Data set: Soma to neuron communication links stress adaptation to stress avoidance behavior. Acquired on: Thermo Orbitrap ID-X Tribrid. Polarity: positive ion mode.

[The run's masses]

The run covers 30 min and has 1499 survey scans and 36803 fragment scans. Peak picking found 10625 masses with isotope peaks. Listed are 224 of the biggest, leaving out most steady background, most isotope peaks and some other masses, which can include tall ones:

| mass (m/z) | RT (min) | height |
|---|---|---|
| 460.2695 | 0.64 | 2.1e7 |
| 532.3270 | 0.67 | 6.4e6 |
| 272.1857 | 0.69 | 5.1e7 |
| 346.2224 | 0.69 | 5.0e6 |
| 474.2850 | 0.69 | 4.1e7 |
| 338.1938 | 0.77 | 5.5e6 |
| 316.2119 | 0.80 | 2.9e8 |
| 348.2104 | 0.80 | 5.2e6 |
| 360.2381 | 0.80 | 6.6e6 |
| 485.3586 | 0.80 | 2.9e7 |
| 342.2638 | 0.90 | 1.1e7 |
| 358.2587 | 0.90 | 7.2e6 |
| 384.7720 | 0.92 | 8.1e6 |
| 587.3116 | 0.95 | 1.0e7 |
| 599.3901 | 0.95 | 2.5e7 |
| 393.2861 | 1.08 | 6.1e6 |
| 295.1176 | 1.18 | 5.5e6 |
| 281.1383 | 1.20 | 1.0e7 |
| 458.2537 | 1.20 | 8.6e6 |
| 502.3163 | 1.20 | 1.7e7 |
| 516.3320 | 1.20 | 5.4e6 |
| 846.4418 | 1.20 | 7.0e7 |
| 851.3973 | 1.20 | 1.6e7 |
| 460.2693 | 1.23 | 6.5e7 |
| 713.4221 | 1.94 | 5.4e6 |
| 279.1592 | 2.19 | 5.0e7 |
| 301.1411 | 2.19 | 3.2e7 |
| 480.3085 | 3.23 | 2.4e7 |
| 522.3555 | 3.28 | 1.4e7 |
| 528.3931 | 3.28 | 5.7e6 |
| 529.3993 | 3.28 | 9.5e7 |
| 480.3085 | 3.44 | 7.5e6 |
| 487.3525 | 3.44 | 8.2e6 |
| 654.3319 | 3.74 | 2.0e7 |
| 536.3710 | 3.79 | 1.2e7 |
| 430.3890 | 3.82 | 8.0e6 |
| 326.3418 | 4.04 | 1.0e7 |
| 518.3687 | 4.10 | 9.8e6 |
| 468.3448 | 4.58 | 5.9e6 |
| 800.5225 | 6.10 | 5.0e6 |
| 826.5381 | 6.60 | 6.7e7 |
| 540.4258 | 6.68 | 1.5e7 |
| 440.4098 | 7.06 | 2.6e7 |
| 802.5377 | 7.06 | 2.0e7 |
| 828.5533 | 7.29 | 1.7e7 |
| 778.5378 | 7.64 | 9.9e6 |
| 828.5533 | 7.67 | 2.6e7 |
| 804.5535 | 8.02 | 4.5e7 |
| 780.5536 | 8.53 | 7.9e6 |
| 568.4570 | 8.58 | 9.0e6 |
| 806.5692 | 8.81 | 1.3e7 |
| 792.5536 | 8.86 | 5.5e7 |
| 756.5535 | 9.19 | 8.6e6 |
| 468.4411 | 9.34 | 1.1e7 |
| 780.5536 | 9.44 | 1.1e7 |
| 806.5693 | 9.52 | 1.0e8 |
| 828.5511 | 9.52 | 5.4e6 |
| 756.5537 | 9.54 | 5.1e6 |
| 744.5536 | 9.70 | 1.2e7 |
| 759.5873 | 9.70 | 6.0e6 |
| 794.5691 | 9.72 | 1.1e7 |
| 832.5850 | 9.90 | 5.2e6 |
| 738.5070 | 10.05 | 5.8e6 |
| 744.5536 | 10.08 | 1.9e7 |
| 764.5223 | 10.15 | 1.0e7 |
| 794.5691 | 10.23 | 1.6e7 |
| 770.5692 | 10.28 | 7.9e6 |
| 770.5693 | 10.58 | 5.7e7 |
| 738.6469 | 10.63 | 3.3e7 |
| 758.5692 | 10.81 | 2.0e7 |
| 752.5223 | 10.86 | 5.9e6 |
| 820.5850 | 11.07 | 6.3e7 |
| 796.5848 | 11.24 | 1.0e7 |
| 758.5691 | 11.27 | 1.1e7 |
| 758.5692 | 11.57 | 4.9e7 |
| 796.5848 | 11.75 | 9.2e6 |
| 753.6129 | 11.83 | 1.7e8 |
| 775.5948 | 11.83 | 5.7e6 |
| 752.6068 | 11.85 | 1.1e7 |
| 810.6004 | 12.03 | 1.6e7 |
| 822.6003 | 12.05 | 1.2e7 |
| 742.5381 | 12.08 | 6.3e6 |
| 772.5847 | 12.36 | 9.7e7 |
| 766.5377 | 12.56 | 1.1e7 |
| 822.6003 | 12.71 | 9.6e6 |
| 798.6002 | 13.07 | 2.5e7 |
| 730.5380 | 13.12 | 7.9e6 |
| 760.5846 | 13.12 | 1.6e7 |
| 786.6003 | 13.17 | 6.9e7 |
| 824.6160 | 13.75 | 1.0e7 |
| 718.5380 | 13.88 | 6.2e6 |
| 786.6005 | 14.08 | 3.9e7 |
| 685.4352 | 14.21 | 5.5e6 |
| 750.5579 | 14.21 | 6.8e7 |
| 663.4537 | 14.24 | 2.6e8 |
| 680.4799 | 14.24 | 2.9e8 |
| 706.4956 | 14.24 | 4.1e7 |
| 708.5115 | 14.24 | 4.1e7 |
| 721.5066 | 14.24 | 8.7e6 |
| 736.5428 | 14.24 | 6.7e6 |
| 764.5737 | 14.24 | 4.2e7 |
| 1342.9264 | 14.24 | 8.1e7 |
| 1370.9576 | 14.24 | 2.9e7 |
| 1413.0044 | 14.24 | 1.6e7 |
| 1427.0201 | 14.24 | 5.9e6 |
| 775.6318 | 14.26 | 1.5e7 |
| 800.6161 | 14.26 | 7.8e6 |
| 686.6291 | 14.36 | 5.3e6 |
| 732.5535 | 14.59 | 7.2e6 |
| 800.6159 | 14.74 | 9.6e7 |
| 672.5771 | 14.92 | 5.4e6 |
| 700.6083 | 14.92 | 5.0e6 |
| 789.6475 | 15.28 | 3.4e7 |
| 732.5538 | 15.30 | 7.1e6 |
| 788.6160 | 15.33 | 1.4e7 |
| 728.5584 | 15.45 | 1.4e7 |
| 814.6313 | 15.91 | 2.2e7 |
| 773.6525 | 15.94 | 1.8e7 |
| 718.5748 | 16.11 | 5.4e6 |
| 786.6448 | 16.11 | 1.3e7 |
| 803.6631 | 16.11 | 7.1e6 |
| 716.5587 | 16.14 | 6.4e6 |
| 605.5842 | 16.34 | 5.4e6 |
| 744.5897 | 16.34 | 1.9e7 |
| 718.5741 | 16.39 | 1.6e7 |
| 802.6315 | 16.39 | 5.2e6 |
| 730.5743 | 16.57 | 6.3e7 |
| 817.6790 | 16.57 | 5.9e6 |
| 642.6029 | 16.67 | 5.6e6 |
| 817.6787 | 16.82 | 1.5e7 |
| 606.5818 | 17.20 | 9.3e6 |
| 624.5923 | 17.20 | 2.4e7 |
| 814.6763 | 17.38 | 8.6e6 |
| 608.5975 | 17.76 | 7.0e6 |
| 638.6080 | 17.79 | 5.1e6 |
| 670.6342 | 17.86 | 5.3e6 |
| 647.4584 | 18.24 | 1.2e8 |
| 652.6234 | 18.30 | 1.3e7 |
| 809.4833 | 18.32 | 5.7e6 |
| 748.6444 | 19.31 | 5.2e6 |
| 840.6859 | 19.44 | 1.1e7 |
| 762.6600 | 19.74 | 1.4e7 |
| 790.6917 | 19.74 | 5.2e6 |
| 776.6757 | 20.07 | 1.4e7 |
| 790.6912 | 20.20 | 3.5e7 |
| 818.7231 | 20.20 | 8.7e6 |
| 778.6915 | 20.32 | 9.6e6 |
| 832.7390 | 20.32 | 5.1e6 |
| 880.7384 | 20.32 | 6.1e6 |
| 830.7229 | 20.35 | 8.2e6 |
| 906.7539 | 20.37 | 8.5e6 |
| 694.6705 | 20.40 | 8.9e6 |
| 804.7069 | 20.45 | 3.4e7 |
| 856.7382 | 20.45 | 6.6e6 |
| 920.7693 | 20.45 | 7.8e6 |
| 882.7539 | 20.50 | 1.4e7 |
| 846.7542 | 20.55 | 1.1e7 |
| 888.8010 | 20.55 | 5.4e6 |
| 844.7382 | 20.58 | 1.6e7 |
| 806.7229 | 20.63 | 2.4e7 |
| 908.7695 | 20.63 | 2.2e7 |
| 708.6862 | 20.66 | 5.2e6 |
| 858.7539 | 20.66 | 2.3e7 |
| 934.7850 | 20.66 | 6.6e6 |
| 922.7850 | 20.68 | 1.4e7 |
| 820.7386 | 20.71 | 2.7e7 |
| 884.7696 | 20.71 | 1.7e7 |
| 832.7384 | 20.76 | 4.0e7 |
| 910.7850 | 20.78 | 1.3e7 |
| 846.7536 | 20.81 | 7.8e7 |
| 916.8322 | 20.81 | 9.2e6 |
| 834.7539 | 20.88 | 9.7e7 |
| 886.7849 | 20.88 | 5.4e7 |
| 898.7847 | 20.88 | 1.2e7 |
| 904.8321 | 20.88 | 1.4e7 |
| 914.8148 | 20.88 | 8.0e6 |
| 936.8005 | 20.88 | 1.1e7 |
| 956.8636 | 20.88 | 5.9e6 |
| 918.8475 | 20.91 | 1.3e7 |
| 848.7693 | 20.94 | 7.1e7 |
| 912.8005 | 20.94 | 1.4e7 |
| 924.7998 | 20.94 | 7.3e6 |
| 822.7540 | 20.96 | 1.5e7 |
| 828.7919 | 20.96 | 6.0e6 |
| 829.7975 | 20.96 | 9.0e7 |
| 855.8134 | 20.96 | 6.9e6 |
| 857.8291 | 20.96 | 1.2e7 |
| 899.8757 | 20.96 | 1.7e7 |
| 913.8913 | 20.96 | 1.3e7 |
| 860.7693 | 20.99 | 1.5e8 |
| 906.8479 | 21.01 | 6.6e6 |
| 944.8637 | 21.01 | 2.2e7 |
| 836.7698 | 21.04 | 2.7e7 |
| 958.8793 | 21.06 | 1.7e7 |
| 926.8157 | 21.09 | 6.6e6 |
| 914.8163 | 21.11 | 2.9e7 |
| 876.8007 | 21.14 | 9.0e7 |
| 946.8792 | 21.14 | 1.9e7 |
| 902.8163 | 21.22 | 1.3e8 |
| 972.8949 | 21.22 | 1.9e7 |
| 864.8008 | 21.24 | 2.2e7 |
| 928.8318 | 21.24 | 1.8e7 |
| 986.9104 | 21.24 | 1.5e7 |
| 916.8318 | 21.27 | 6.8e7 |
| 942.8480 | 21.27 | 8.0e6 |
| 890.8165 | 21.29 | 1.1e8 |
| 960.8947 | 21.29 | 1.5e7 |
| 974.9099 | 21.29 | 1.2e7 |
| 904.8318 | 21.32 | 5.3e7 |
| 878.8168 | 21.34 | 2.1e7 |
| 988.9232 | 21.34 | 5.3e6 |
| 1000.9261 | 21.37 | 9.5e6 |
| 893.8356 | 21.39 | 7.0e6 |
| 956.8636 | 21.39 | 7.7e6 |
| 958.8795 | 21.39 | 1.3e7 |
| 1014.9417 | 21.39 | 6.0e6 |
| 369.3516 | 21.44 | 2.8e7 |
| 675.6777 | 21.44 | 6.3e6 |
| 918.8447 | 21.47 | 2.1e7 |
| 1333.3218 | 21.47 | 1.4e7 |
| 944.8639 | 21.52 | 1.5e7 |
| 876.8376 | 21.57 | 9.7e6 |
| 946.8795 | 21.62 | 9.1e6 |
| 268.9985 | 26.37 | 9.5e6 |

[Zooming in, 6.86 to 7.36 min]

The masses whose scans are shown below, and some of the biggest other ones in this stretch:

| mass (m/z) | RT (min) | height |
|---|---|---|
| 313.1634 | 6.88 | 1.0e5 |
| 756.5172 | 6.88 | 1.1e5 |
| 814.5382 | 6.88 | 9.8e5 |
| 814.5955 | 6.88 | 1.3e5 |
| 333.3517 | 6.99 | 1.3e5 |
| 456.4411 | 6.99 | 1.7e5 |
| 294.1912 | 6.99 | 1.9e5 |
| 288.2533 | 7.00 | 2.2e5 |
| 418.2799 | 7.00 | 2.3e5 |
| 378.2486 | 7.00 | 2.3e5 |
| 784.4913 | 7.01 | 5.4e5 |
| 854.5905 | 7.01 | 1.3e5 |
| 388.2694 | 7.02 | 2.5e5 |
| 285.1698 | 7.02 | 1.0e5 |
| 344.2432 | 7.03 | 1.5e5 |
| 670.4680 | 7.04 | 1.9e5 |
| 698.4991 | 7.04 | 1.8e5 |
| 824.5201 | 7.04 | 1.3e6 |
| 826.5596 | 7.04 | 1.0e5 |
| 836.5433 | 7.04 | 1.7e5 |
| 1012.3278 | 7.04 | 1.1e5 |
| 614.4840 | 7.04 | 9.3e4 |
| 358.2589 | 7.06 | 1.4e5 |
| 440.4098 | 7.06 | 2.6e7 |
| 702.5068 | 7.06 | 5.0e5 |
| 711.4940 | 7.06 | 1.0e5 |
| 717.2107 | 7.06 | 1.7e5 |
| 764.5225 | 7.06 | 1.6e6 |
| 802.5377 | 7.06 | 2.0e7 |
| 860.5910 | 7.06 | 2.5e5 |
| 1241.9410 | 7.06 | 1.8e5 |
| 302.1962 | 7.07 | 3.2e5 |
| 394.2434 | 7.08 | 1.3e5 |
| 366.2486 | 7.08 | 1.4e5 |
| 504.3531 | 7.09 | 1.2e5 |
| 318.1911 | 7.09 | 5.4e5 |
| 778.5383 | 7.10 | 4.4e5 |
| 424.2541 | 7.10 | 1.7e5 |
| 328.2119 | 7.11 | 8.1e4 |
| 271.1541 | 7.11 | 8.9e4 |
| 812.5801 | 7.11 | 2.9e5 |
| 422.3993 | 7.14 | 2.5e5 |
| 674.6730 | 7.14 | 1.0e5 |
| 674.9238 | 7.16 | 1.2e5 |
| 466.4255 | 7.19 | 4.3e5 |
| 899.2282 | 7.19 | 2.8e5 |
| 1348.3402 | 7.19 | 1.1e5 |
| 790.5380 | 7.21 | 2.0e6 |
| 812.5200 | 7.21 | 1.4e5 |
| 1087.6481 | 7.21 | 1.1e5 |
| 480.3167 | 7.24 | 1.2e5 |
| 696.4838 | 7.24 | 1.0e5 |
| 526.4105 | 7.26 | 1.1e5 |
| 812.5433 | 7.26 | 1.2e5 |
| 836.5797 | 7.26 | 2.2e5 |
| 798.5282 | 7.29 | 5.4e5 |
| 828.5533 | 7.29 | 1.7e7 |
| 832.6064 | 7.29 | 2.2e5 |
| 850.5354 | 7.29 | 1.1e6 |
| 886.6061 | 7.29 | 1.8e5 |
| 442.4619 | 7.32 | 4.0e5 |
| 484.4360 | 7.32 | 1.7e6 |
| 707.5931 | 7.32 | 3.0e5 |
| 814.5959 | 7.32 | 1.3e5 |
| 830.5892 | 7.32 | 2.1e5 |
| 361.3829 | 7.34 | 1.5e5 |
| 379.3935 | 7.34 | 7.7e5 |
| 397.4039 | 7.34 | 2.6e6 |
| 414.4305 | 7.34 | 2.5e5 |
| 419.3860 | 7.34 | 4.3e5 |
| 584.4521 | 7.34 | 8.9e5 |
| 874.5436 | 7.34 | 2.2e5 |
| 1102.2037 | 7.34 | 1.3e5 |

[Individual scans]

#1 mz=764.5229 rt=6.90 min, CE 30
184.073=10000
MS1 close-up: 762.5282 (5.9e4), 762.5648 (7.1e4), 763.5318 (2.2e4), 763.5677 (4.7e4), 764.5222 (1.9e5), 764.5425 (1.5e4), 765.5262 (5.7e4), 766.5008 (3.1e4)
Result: Tentative composition C43H75NO8P+.
Annotated peaks: m/z 184.073 C5H15NO4P+

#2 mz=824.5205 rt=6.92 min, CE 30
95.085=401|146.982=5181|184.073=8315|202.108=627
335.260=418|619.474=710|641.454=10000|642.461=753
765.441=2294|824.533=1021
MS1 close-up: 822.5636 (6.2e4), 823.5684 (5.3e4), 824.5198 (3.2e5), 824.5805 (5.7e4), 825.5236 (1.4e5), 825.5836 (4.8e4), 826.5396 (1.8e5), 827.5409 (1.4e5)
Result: Likely formula C46H76NO8P ([M+Na]+, ion C46H76NNaO8P+). Estimated probability 0.99.
Annotated peaks: m/z 642.461 C37H66NNaO4P+; m/z 146.982 C2H5NaO4P+; m/z 95.085 C7H11+

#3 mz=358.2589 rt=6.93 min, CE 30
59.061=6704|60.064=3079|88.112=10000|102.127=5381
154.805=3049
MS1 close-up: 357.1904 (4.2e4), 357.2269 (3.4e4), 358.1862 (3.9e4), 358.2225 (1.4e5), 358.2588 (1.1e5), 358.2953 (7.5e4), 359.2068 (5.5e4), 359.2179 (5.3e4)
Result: Tentative composition C19H36NO5+. This scan alone may not settle the call. Estimated probability 0.83. The spectrum may be mixed.
Annotated peaks: m/z 102.127 C6H16N+; m/z 88.112 C5H14N+

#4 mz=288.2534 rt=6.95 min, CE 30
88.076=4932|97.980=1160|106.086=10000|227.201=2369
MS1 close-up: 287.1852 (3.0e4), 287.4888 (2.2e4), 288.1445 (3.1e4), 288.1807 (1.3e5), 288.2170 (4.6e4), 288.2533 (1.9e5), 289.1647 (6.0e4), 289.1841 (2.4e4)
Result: [M+H]+ of C16H33NO3: Lauryl diethanolamide, CCCCCCCCCCCC(=O)N(CCO)CCO, or an isomer much like it. Estimated probability 0.99. Likely class: Fatty Acyls.
Possible structures for C16H33NO3 [M+H]+ (probability): Lauryl diethanolamide, CCCCCCCCCCCC(=O)N(CCO)CCO (0.16); not listed (0.84)
Annotated peaks: m/z 106.086 C4H12NO2+; m/z 88.076 C4H10NO+

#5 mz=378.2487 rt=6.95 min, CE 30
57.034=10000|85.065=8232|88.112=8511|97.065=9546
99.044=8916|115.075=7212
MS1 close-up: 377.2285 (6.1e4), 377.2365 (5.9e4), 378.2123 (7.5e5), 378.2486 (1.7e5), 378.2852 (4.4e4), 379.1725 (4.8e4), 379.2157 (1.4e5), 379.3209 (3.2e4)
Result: Tentative composition C18H36NO7+. Estimated probability 0.56. The spectrum may be mixed.
Possible structures for C18H32O7 [M+NH4]+ (probability): CC1OC(OC2CCC(OC3CCC(O)OC3C)OC2C)CCC1O (0.10); not listed (0.90)
Annotated peaks: m/z 115.075 C6H11O2+; m/z 99.044 C5H7O2+; m/z 97.065 C6H9O+; m/z 88.112 C5H14N+; m/z 85.065 C5H9O+; m/z 57.034 C3H5O+

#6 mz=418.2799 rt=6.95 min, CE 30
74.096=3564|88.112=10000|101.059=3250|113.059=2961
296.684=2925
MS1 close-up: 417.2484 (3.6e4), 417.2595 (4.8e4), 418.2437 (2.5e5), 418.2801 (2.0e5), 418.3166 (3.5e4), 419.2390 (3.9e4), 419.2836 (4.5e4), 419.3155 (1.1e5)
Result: Composition C21H40NO7+; not identified further. Estimated probability 0.91.
Annotated peaks: m/z 113.059 C6H9O2+; m/z 101.059 C5H9O2+; m/z 88.112 C5H14N+; m/z 74.096 C4H12N+

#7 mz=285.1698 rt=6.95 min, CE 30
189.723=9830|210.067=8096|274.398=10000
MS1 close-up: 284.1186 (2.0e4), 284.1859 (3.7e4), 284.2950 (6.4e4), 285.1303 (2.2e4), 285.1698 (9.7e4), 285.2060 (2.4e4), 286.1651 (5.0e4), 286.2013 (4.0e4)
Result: Tentative composition C15H25O5+. This scan alone may not settle the call. Much of the strong signal is not assigned to this ion.

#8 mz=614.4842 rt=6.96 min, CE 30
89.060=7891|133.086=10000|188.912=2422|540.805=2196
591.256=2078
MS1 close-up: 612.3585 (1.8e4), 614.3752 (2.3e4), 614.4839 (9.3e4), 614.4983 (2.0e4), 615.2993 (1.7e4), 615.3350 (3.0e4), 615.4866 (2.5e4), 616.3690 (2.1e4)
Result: Likely formula C31H64O10 ([M+NH4]+, ion C31H68NO10+). Estimated probability 0.71.
Possible structures for C31H64O10 [M+NH4]+ (probability): CCCCCCCCCCCCCOCCOCCOCCOCCOCCOCCOCCOCCOCCO (0.18); not listed (0.82)
Annotated peaks: m/z 133.086 C6H13O3+; m/z 89.060 C4H9O2+

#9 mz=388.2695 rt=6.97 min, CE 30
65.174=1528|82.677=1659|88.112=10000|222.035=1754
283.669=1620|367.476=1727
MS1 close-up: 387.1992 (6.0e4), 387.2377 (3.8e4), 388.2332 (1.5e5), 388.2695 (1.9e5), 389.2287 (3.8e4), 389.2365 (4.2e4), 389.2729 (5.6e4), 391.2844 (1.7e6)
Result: Tentative composition C20H38NO6+. This scan alone may not settle the call. Estimated probability 0.71. The spectrum may be mixed.
Annotated peaks: m/z 88.112 C5H14N+

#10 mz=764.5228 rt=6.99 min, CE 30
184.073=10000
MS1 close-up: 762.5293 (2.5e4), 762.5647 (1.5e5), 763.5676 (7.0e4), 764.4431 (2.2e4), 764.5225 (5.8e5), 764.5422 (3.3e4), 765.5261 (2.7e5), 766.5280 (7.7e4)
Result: Tentative composition C43H75NO8P+.
Annotated peaks: m/z 184.073 C5H15NO4P+

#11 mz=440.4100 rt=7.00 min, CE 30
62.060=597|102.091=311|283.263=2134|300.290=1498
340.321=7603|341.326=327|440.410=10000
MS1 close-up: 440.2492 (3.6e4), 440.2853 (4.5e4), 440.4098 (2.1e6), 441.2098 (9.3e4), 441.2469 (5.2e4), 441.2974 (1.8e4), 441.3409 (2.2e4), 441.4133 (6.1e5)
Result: Likely formula C27H53NO3 ([M+H]+, ion C27H54NO3+). Estimated probability 0.97.
Possible structures for C27H53NO3 [M+H]+ (probability): CCCCCCCCCCCCCCCC(=O)OCCN1C(C)(C)CC(O)CC1(C)C (in silico) (0.20); not listed (0.80)
Annotated peaks: m/z 440.410 C27H54NO3+ precursor; m/z 340.321 C21H42NO2+; m/z 300.290 C18H38NO2+; m/z 283.263 C18H35O2+; m/z 102.091 C5H12NO+; m/z 62.060 C2H8NO+

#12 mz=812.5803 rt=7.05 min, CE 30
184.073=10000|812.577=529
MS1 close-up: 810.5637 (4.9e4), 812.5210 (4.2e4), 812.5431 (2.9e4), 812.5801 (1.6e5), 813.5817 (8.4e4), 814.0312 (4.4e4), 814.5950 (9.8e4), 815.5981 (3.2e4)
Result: Tentative composition C45H83NO9P+.
Annotated peaks: m/z 812.577 C45H83NO9P+ precursor; m/z 184.073 C5H15NO4P+

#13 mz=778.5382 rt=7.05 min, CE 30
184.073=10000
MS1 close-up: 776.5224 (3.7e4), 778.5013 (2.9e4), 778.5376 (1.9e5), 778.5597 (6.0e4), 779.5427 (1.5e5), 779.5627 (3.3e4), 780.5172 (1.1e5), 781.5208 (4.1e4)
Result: Fragments are those of a phosphatidylcholine. Mass fits PC 36:6, C44H76NO8P, as [M+H]+.
Annotated peaks: m/z 184.073 C5H15NO4P+

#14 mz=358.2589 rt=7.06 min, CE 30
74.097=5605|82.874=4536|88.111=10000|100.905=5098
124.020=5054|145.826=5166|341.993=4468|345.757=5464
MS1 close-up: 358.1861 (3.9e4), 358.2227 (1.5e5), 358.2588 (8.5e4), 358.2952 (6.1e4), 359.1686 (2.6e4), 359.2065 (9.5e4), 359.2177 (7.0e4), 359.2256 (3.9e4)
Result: Tentative composition C19H36NO5+. This scan alone may not settle the call. Much of the strong signal is not assigned to this ion. The spectrum may be mixed.

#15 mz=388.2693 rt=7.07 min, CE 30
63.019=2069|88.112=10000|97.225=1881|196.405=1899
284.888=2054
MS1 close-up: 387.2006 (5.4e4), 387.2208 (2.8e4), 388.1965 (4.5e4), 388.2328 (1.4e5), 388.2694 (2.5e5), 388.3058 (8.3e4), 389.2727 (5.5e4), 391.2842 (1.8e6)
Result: Tentative composition C20H38NO6+. This scan alone may not settle the call. Estimated probability 0.71. The spectrum may be mixed.
Annotated peaks: m/z 88.112 C5H14N+

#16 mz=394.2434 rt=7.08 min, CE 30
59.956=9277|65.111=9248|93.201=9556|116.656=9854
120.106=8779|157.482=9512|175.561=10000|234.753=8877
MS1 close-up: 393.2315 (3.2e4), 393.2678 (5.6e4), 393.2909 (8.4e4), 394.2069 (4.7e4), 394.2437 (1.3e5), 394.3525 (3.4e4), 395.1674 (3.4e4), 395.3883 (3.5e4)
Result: Tentative composition C18H36NO8+. This ion alone may not settle the call. Much of the strong signal is not assigned to this ion.

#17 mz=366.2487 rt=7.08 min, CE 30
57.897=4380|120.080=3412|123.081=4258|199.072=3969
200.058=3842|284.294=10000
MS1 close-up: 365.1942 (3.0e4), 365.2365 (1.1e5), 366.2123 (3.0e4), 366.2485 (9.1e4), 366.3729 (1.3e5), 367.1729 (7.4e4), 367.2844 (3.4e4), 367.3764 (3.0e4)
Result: Tentative composition C17H36NO7+. This ion alone may not settle the call. The spectrum may be mixed.

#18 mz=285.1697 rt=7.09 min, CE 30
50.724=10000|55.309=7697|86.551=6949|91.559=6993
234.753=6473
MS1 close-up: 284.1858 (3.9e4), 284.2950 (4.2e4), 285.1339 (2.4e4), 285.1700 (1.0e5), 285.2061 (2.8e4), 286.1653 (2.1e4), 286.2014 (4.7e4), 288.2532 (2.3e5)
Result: Tentative composition C15H25O5+. This scan alone may not settle the call. Much of the strong signal is not assigned to this ion.

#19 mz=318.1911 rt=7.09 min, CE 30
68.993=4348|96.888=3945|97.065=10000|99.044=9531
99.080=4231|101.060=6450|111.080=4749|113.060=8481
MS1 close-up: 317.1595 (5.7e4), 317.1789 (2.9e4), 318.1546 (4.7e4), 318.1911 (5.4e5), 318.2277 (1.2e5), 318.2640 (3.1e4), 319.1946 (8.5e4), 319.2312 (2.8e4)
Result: Composition C15H28NO6+; not identified further. Estimated probability 0.95.
Possible structures for C15H24O6 [M+NH4]+ (probability): C=CCOC1C(C2COC(C)(C)O2)OC2OC(C)(C)OC21 (0.23); C=C1COC(C)(C)OC1C1OC2OC(C)(C)OC2C1OC (0.05); not listed (0.72)
Annotated peaks: m/z 113.060 C6H9O2+; m/z 111.080 C7H11O+; m/z 101.060 C5H9O2+; m/z 99.080 C6H11O+; m/z 99.044 C5H7O2+; m/z 97.065 C6H9O+

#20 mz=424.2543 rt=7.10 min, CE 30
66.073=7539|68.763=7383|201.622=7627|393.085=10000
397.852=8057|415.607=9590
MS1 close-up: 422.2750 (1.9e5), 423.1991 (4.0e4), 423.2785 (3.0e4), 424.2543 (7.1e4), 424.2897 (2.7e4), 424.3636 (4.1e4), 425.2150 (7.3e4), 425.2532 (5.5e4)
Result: Tentative composition C19H38NO9+. This ion alone may not settle the call. Much of the strong signal is not assigned to this ion.

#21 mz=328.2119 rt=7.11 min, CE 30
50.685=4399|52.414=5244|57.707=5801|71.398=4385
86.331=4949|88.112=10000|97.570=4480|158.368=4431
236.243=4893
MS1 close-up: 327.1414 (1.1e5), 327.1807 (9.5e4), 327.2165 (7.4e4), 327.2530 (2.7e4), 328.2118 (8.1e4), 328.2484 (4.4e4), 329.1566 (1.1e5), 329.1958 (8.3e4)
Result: Tentative composition C17H30NO5+. This ion alone may not settle the call. Much of the strong signal is not assigned to this ion.

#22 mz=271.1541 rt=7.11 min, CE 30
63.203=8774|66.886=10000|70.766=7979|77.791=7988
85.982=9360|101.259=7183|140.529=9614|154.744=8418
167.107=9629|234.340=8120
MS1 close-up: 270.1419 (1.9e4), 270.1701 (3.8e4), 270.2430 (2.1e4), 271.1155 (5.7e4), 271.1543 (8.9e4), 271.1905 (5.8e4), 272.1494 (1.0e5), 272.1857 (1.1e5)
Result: Tentative composition C14H23O5+. This ion alone may not settle the call. Much of the strong signal is not assigned to this ion. The spectrum may be mixed.

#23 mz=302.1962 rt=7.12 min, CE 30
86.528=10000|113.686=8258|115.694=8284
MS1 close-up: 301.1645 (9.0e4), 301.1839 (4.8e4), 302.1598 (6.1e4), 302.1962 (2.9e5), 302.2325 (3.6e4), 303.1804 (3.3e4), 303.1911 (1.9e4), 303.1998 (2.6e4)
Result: Tentative composition C15H28NO5+. This scan alone may not settle the call. Much of the strong signal is not assigned to this ion.

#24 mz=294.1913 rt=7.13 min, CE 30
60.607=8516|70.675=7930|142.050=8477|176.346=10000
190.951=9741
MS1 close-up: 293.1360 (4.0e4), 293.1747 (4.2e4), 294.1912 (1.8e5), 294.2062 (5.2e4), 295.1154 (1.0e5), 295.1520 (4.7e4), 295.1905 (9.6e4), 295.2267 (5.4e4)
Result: Tentative composition C13H28NO6+. May be an in-source fragment. Much of the strong signal is not assigned to this ion.

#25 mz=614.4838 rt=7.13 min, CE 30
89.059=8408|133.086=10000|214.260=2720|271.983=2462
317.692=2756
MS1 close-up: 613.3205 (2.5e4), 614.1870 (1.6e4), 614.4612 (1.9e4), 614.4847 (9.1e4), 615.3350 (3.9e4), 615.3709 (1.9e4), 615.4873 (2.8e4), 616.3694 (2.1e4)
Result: Likely formula C31H64O10 ([M+NH4]+, ion C31H68NO10+). Estimated probability 0.72.
Possible structures for C31H64O10 [M+NH4]+ (probability): CCCCCCCCCCCCCOCCOCCOCCOCCOCCOCCOCCOCCOCCO (0.26); not listed (0.74)
Annotated peaks: m/z 133.086 C6H13O3+; m/z 89.059 C4H9O2+

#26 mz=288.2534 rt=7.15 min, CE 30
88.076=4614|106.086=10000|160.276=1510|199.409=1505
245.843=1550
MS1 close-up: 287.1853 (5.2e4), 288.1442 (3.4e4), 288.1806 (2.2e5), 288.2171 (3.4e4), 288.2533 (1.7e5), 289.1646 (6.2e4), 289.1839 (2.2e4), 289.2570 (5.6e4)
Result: Tentatively Lauryl diethanolamide, CCCCCCCCCCCC(=O)N(CCO)CCO or a related isomer (C16H33NO3, [M+H]+). Estimated probability 0.64. Likely class: Fatty Acyls. The spectrum may be mixed.
Possible structures for C16H33NO3 [M+H]+ (probability): Lauryl diethanolamide, CCCCCCCCCCCC(=O)N(CCO)CCO (0.32); not listed (0.68)
Annotated peaks: m/z 106.086 C4H12NO2+; m/z 88.076 C4H10NO+

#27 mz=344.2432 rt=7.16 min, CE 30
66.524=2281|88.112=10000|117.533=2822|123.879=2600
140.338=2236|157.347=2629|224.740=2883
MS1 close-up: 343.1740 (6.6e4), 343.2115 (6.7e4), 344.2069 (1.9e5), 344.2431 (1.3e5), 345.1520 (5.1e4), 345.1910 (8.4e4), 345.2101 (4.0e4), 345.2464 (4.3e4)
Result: Tentative composition C18H34NO5+. Much of the strong signal is not assigned to this ion. The spectrum may be mixed.

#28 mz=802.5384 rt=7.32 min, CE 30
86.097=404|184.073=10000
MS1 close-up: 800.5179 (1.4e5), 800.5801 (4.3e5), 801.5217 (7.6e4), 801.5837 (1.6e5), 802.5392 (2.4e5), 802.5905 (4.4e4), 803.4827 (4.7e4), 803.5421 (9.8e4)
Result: This mass peaks at the same time as that of scan 2, and together they fit one molecule, C46H76NO8P, as [M+Na]+ there and [M+H]+ here. PC 38:8, C46H76NO8P, [M+H]+; phosphatidylcholine by its class-specific fragments.
Annotated peaks: m/z 184.073 C5H15NO4P+; m/z 86.097 C5H12N+

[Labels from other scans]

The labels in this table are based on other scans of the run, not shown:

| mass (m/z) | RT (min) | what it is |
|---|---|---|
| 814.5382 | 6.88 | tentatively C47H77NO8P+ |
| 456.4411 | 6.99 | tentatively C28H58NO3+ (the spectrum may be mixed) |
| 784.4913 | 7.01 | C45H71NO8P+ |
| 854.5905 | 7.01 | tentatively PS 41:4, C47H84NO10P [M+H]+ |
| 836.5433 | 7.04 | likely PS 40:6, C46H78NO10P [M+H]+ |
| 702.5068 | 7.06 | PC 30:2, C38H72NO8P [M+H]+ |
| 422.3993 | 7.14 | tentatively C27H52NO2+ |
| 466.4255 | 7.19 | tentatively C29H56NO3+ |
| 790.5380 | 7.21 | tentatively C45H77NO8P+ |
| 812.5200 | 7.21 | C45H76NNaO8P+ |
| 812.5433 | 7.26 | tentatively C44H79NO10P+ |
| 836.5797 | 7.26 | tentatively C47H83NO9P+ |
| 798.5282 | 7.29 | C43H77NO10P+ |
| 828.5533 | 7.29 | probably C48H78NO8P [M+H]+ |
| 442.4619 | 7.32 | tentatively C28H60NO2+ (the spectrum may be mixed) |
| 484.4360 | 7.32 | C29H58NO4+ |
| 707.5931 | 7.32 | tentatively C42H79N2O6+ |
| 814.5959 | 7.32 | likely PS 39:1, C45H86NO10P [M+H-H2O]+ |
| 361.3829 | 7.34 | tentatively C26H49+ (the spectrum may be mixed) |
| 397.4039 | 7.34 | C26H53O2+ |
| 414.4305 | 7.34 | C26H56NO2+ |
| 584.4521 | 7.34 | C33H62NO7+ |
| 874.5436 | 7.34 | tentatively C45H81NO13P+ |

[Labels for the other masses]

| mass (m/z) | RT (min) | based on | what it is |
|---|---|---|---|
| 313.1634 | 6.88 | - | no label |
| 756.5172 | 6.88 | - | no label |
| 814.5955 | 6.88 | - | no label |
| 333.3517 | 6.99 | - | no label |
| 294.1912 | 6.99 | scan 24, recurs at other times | tentatively C13H28NO6+ (the spectrum may be mixed) (perhaps background, or a peak's tail) |
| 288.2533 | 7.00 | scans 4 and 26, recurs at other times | Lauryl diethanolamide or an isomer, C16H33NO3 [M+H]+, usually a lab contaminant (perhaps background, or a peak's tail) |
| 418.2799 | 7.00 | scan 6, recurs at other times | C21H40NO7+ (perhaps background, or a peak's tail) |
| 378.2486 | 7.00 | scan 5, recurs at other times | tentatively C18H36NO7+ (the spectrum may be mixed) (perhaps background, or a peak's tail) |
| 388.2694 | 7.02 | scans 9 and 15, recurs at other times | tentatively C20H38NO6+ (the spectrum may be mixed) (perhaps background, or a peak's tail) |
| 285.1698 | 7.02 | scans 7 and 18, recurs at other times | tentatively C15H25O5+ (the spectrum may be mixed) (perhaps background, or a peak's tail) |
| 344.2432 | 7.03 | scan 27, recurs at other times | tentatively C18H34NO5+ (the spectrum may be mixed) (perhaps background, or a peak's tail) |
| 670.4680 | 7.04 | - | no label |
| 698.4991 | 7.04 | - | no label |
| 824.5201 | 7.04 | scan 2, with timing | probably [M+Na]+ of the molecule that gives 802.5377 (PC 38:8) |
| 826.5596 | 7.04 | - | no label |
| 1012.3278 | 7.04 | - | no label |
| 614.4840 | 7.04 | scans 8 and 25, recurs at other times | probably C31H64O10 [M+NH4]+ (perhaps background, or a peak's tail) |
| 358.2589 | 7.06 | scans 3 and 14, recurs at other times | tentatively C19H36NO5+ (the spectrum may be mixed) (perhaps background, or a peak's tail) |
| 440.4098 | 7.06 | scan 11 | probably C27H53NO3 [M+H]+ |
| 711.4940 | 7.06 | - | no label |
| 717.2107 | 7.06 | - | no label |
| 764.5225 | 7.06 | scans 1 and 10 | tentatively C43H75NO8P+ |
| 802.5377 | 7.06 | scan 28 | PC 38:8, C46H76NO8P [M+H]+ |
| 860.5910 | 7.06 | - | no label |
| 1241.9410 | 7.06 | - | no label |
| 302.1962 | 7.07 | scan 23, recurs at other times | tentatively C15H28NO5+ (the spectrum may be mixed) (perhaps background, or a peak's tail) |
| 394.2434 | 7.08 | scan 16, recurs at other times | tentatively C18H36NO8+ (the spectrum may be mixed) (perhaps background, or a peak's tail) |
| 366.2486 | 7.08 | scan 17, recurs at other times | tentatively C17H36NO7+ (the spectrum may be mixed) (perhaps background, or a peak's tail) |
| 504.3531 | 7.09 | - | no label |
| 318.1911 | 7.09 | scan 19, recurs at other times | C15H28NO6+ (perhaps background, or a peak's tail) |
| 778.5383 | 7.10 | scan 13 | PC 36:6, C44H76NO8P [M+H]+ |
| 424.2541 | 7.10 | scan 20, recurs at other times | tentatively C19H38NO9+ (the spectrum may be mixed) (perhaps background, or a peak's tail) |
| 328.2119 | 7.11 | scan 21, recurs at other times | tentatively C17H30NO5+ (the spectrum may be mixed) (perhaps background, or a peak's tail) |
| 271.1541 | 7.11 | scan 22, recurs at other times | tentatively C14H23O5+ (the spectrum may be mixed) (perhaps background, or a peak's tail) |
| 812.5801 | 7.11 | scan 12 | tentatively C45H83NO9P+ |
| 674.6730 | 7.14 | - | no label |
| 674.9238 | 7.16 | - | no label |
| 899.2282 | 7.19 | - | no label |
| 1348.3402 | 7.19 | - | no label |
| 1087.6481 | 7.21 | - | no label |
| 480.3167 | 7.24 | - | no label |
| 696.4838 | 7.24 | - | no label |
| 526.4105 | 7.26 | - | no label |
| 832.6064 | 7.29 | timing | probably [M+H]+ of the molecule that gives 814.5959 (likely PS 39:1) |
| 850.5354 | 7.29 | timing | probably [M+Na]+ of the molecule that gives 828.5533 (C48H78NO8P) |
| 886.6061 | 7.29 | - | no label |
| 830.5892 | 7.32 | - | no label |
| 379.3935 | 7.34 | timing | probably [M+H-H2O]+ of the molecule that gives 397.4039 (C26H52O2) |
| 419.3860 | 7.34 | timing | probably [M+Na]+ of the molecule that gives 397.4039 (C26H52O2) |
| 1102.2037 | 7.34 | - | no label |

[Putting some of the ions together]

- At 7.06 min, 2 masses probably come from one molecule, PC 38:8 (C46H76NO8P): 802.5377 [M+H]+ and 824.5201 [M+Na]+.
- At 7.29 min, 2 masses probably come from one molecule, C48H78NO8P: 828.5533 [M+H]+ and 850.5354 [M+Na]+.
- At 7.32 min, 2 masses probably come from one molecule, likely PS 39:1 (C45H86NO10P): 814.5959 [M+H-H2O]+ and 832.6064 [M+H]+.
- At 7.34 min, 3 masses probably come from one molecule, C26H52O2: 397.4039 [M+H]+, 419.3860 [M+Na]+ and 379.3935 [M+H-H2O]+.